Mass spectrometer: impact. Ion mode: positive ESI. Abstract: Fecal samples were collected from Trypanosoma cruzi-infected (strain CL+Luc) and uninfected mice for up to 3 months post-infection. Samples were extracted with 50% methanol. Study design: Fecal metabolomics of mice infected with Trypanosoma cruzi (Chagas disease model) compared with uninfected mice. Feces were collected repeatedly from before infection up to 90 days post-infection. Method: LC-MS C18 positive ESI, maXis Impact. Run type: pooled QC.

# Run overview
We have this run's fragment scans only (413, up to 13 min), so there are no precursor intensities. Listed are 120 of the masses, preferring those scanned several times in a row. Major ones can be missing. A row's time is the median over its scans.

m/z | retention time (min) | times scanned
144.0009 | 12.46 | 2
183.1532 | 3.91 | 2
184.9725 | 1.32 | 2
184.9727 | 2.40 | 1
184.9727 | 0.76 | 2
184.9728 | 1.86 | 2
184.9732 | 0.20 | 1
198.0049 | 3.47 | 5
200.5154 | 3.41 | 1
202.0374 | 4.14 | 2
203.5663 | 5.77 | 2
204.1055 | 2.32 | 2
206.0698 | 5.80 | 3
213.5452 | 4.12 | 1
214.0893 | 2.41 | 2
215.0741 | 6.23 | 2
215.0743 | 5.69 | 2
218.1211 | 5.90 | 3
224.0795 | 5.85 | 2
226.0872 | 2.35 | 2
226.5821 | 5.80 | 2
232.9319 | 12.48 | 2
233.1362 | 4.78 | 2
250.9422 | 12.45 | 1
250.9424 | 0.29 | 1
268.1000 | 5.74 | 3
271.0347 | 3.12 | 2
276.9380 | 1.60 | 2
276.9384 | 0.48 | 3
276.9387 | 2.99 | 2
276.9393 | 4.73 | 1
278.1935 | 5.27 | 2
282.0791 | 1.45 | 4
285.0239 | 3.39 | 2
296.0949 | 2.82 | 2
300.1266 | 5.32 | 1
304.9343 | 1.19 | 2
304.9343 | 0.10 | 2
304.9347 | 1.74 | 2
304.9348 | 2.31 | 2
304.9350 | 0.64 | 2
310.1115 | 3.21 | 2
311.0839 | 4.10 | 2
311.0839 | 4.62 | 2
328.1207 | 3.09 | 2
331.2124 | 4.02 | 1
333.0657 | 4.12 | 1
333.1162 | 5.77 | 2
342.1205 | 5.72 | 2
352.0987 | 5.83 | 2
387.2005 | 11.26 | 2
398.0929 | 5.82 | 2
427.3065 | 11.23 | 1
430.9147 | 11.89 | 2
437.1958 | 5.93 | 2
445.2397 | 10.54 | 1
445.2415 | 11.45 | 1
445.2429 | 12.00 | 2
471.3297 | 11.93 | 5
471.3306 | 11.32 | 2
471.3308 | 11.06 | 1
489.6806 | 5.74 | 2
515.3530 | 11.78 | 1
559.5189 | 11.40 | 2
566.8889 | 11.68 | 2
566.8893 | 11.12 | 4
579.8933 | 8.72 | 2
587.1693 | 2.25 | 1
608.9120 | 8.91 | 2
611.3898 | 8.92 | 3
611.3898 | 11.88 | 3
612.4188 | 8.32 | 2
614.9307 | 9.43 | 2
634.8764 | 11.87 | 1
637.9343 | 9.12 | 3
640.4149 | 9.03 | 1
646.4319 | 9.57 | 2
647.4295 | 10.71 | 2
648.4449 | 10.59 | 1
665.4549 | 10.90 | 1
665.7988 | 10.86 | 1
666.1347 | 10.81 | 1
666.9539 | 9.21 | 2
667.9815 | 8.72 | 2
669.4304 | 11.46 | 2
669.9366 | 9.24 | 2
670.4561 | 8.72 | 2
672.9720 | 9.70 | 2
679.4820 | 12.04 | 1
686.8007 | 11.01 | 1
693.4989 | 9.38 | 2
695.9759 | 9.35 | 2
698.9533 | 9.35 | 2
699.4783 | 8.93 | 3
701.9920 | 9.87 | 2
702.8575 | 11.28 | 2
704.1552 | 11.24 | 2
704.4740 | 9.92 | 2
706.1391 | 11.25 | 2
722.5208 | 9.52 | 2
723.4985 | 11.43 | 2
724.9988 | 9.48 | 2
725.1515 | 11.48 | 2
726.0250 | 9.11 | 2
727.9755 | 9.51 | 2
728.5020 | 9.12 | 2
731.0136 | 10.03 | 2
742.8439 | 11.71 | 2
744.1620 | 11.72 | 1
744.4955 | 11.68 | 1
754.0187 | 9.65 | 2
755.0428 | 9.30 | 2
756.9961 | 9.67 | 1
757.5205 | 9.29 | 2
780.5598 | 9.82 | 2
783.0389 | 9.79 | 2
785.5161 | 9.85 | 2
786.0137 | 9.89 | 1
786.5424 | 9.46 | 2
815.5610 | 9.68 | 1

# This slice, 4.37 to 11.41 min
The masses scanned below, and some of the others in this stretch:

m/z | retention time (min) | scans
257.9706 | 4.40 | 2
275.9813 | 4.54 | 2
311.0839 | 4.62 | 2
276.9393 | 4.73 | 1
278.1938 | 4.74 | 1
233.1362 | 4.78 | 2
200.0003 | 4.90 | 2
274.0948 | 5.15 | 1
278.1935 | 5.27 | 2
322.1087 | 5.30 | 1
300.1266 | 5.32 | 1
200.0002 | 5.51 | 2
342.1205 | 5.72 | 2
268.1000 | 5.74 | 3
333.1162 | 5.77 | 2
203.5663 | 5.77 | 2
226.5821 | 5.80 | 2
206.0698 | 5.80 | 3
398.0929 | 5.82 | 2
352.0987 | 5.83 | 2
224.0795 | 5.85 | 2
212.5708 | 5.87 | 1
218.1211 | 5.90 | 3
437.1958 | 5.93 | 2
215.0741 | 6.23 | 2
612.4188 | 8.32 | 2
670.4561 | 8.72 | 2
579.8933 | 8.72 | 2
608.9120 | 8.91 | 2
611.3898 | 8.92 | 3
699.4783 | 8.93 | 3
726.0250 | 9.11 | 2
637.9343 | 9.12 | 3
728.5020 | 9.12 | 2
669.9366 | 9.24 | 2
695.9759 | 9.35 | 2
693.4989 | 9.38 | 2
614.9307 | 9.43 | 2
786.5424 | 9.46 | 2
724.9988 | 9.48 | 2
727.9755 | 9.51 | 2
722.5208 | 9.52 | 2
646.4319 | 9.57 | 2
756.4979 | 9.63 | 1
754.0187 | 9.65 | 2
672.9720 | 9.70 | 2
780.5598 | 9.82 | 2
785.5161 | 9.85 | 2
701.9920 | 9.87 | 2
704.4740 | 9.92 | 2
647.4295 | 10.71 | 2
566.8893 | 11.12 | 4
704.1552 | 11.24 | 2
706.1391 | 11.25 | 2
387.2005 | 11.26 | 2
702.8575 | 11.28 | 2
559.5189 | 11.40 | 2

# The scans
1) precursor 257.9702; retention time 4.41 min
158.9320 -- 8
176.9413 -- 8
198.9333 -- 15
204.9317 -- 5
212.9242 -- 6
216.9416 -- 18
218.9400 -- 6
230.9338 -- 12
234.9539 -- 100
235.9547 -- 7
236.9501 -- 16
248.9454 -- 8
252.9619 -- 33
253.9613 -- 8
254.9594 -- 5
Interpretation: Reads as inorganic or metal-containing ion. Confidence 0.80.

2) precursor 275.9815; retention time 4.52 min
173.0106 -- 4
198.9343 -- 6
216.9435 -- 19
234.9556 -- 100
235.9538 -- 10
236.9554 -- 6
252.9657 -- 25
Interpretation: Reads as inorganic or metal-containing ion. Confidence 0.80.

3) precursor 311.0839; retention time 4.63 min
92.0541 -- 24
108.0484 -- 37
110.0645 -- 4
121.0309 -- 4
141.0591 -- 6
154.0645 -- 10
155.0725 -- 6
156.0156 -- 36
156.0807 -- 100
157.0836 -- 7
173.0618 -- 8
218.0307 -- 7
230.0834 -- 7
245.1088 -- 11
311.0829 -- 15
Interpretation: Likely Sulfadimethoxine, COc1cc(NS(=O)(=O)c2ccc(N)cc2)nc(OC)n1 (C12H14N4O4S, [M+H]+). Confidence 0.78. Likely class: Benzene and substituted derivatives.
Peak formulas, by exact mass:
92.0541: C3H10NS+
108.0484: C3H10NOS+
155.0725: C8H11O3+
156.0807: C11H10N+
311.0829: precursor
Ranked candidates for C12H14N4O4S [M+H]+:
0.78 Sulfadimethoxine, COc1cc(NS(=O)(=O)c2ccc(N)cc2)nc(OC)n1
0.09 sulphamoprine, COc1cc(OC)nc(NS(=O)(=O)c2ccc(N)cc2)n1
0.05 Sulfadoxine, COc1ncnc(NS(=O)(=O)c2ccc(N)cc2)c1OC
0.08 none of these

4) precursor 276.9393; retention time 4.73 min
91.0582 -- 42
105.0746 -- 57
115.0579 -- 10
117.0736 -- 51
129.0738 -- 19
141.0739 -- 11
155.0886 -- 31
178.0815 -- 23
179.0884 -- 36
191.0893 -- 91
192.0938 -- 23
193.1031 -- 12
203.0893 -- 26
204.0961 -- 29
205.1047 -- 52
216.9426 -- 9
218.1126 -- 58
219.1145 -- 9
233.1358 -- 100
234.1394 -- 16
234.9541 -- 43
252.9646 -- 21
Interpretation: Reads as inorganic or metal-containing ion. This scan alone may not settle the call. Confidence 0.69.

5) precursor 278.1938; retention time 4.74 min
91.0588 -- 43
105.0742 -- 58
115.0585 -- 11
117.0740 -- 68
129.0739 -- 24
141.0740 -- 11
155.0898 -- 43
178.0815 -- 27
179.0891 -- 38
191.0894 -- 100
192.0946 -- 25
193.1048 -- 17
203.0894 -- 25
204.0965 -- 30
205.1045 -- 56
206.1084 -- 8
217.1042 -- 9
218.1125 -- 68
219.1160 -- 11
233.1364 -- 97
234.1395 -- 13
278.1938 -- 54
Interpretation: Best ion formula, uncertain: C20H24N+. This scan alone may not settle the call. Much of the strong signal is not assigned to this ion.

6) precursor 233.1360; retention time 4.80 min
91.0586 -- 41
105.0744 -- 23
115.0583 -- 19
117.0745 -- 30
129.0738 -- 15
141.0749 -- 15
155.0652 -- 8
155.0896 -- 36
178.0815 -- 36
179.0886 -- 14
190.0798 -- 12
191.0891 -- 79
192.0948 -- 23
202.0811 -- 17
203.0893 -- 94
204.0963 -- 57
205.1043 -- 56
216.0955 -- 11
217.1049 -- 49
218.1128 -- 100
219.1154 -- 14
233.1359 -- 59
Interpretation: Precursor loses C2H4 to 205.1043, C3H6 to 191.0891, C6H6 to 155.0896. Tentative formulas, best first: C15H21S+ 0.79. Assuming C15H21S+: fragment formulas: 217.1049 C14H17S+, 205.1043 C13H17S+, 203.0893 C13H15S+, 191.0891 C12H15S+, 179.0886 C11H15S+, 155.0896 C9H15S+, 141.0749 C8H13S+, 129.0738 C7H13S+, 117.0745 C6H13S+, 115.0583 C6H11S+, 105.0744 C5H13S+, 91.0586 C4H11S+.

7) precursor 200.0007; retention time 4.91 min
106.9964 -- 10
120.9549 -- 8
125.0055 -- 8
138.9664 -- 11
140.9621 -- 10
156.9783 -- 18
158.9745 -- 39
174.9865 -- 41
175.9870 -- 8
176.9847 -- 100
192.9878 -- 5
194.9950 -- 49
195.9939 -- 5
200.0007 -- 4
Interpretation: Reads as inorganic or metal-containing ion. Confidence 0.80.

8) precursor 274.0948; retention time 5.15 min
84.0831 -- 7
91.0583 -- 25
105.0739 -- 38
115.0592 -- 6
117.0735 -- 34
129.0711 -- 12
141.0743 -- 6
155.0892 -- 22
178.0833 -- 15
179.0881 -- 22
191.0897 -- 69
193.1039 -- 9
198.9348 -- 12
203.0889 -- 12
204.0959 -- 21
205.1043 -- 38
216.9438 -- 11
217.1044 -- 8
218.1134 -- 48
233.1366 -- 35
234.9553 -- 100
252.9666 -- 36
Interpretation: Reads as inorganic or metal-containing ion. This scan alone may not settle the call. Confidence 0.65.

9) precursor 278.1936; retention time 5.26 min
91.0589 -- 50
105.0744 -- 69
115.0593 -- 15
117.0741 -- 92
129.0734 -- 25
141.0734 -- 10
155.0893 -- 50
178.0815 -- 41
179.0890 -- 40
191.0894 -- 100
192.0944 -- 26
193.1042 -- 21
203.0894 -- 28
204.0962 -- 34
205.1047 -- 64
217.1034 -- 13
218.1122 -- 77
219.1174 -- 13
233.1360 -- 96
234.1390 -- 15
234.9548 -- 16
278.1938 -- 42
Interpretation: Precursor loses C2H7N to 233.1360. Tentative formulas, best first: C17H28NS+ 0.62. Top candidate: [M+H]+ of C17H27NS. Assuming C17H28NS+: peaks explained: 233.1360 C15H21S+, 205.1047 C13H17S+, 193.1042 C12H17S+, 191.0894 C12H15S+, 179.0890 C11H15S+, 155.0893 C9H15S+, 141.0734 C8H13S+, 129.0734 C7H13S+, 117.0741 C6H13S+, 115.0593 C6H11S+, 105.0744 C5H13S+, 91.0589 C4H11S+.

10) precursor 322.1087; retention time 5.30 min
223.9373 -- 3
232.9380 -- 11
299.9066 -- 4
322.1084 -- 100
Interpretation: Best ion formula, uncertain: C19H16NO4+.

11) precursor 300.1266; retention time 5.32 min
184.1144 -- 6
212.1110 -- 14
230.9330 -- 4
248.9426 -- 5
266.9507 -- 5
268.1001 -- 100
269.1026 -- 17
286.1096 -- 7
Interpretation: Precursor loses CH4O to 268.1001. Tentative formulas, best first: C14H22NO4S+ 0.12.

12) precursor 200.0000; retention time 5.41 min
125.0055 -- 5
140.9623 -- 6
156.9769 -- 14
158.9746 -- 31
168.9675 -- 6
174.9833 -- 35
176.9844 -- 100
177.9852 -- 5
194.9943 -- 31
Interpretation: Reads as inorganic or metal-containing ion. Confidence 0.80.

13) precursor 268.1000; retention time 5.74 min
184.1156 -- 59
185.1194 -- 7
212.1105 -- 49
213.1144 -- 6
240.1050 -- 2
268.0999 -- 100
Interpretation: Best ion formula, uncertain: C16H14NO3+. This scan alone may not settle the call. Much of the strong signal is not assigned to this ion.

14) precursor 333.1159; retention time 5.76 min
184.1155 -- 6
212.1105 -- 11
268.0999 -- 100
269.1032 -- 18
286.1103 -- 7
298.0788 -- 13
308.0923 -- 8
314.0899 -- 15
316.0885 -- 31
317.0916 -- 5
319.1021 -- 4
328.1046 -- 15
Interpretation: Reads as metal adduct ion. Confidence 0.62.

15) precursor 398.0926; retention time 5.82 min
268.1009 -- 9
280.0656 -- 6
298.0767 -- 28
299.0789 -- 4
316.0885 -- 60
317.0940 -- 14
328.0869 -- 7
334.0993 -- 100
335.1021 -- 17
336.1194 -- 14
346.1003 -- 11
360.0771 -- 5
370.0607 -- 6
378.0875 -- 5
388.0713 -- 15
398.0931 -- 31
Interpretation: Tentative formulas, best first: C17H20NO8S+ 0.52. Assuming C17H20NO8S+: assigned ions: 370.0607 C15H16NO8S+, 360.0771 C14H18NO8S+, 328.0869 C14H18NO6S+, 316.0885 C13H18NO6S+, 298.0767 C13H16NO5S+, 280.0656 C13H14NO4S+.

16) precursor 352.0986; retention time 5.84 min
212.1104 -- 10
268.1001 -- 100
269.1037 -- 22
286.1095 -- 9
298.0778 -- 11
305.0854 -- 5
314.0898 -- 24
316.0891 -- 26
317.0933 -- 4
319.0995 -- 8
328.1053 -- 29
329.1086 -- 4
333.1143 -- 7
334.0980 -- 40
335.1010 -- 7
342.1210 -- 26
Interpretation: Likely Coumarin 314, CCOC(=O)c1cc2cc3c4c(c2oc1=O)CCCN4CCC3 (C18H19NO4, [M+K]+).

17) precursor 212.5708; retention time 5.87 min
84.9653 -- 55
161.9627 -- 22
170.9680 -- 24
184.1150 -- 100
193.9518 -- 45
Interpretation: Reads as inorganic or metal-containing ion. Confidence 0.80.

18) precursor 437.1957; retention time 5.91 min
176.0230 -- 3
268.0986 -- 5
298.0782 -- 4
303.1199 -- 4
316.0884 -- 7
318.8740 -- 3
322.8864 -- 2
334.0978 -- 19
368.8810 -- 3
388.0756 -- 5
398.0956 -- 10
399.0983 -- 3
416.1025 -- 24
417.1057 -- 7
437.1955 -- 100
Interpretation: Best ion formula, uncertain: C24H30NaO6+. This scan alone may not settle the call.

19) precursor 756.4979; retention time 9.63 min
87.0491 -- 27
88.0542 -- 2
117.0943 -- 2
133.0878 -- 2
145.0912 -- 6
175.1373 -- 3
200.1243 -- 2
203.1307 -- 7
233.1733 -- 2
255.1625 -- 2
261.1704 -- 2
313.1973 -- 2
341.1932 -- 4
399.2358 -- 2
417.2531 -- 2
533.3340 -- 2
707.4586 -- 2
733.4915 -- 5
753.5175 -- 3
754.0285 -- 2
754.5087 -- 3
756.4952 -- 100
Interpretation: Best ion formula, uncertain: C40H70NO12+. This scan alone may not settle the call.

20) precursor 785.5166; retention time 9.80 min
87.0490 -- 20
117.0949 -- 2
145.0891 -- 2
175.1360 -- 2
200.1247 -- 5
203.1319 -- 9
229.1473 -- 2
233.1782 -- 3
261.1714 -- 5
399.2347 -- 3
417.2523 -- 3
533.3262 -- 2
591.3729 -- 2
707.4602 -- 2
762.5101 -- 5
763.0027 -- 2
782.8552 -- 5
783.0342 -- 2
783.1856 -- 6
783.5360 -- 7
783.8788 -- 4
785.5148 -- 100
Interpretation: Best ion formula, uncertain: C41H74N2O10P+. This scan alone may not settle the call.

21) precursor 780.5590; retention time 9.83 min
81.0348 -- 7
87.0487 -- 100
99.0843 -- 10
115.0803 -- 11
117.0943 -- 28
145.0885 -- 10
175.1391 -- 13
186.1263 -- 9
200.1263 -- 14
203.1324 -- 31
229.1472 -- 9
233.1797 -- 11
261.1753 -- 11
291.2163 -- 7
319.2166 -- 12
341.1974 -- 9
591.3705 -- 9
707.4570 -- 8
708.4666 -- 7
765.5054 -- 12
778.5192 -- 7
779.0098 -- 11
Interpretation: Composition C44H79NO8P+; not identified further. This scan alone may not settle the call. Much of the strong signal is not assigned to this ion.

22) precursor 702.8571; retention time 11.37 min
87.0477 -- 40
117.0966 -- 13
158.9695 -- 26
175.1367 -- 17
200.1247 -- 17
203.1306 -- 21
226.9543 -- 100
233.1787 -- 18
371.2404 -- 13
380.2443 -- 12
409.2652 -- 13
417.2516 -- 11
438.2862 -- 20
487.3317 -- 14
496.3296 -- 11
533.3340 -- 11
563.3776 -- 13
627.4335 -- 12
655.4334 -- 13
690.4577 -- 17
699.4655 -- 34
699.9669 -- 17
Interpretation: Probably not a sample metabolite as such: salt cluster ion, C7H14O21P2Na9+. This scan alone may not settle the call. Confidence 0.80.

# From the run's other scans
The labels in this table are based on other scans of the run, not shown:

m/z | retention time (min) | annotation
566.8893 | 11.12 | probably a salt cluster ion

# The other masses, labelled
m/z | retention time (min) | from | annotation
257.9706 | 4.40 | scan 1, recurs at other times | probably an inorganic or metal-containing ion (perhaps background, or a peak's tail)
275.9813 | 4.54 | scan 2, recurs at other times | probably an inorganic or metal-containing ion (perhaps background, or a peak's tail)
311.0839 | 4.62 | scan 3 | likely Sulfadimethoxine, C12H14N4O4S [M+H]+, often an added standard
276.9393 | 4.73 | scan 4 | probably an inorganic or metal-containing ion
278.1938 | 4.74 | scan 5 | tentatively C20H24N+ (the spectrum may be mixed)
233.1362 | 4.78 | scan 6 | not assigned
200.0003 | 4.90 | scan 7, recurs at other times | probably an inorganic or metal-containing ion (perhaps background, or a peak's tail)
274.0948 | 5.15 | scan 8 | probably an inorganic or metal-containing ion
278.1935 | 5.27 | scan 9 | not assigned
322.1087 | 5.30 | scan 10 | tentatively C19H16NO4+
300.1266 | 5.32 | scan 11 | not assigned
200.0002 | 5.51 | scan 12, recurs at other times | probably an inorganic or metal-containing ion (perhaps background, or a peak's tail)
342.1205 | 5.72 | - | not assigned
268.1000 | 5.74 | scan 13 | tentatively C16H14NO3+ (the spectrum may be mixed)
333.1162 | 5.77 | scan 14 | probably a metal adduct ion
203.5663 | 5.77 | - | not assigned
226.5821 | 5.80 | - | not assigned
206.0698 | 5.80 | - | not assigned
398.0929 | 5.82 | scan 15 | not assigned
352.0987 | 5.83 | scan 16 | likely Coumarin 314, C18H19NO4 [M+K]+, usually a lab contaminant
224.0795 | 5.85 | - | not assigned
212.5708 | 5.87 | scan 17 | probably an inorganic or metal-containing ion
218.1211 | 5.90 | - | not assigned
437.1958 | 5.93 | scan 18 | tentatively C24H30NaO6+
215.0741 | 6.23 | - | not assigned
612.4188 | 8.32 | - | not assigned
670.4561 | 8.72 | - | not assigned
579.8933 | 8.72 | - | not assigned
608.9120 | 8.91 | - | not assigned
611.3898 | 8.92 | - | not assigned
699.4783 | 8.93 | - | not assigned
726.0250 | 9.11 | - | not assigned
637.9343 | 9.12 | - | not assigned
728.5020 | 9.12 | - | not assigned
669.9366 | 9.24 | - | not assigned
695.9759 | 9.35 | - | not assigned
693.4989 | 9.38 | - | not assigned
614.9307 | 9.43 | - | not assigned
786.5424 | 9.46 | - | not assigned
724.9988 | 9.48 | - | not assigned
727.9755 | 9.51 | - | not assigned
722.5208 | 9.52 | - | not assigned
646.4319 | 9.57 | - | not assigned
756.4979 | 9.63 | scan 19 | tentatively C40H70NO12+
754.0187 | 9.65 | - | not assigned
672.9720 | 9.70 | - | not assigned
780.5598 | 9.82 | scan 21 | probably C44H79NO8P+ (the spectrum may be mixed)
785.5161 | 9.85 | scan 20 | tentatively C41H74N2O10P+
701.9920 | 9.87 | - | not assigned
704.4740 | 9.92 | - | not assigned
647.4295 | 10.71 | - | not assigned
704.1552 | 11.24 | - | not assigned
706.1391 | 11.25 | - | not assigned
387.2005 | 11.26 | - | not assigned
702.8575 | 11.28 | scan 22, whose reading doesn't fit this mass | not assigned
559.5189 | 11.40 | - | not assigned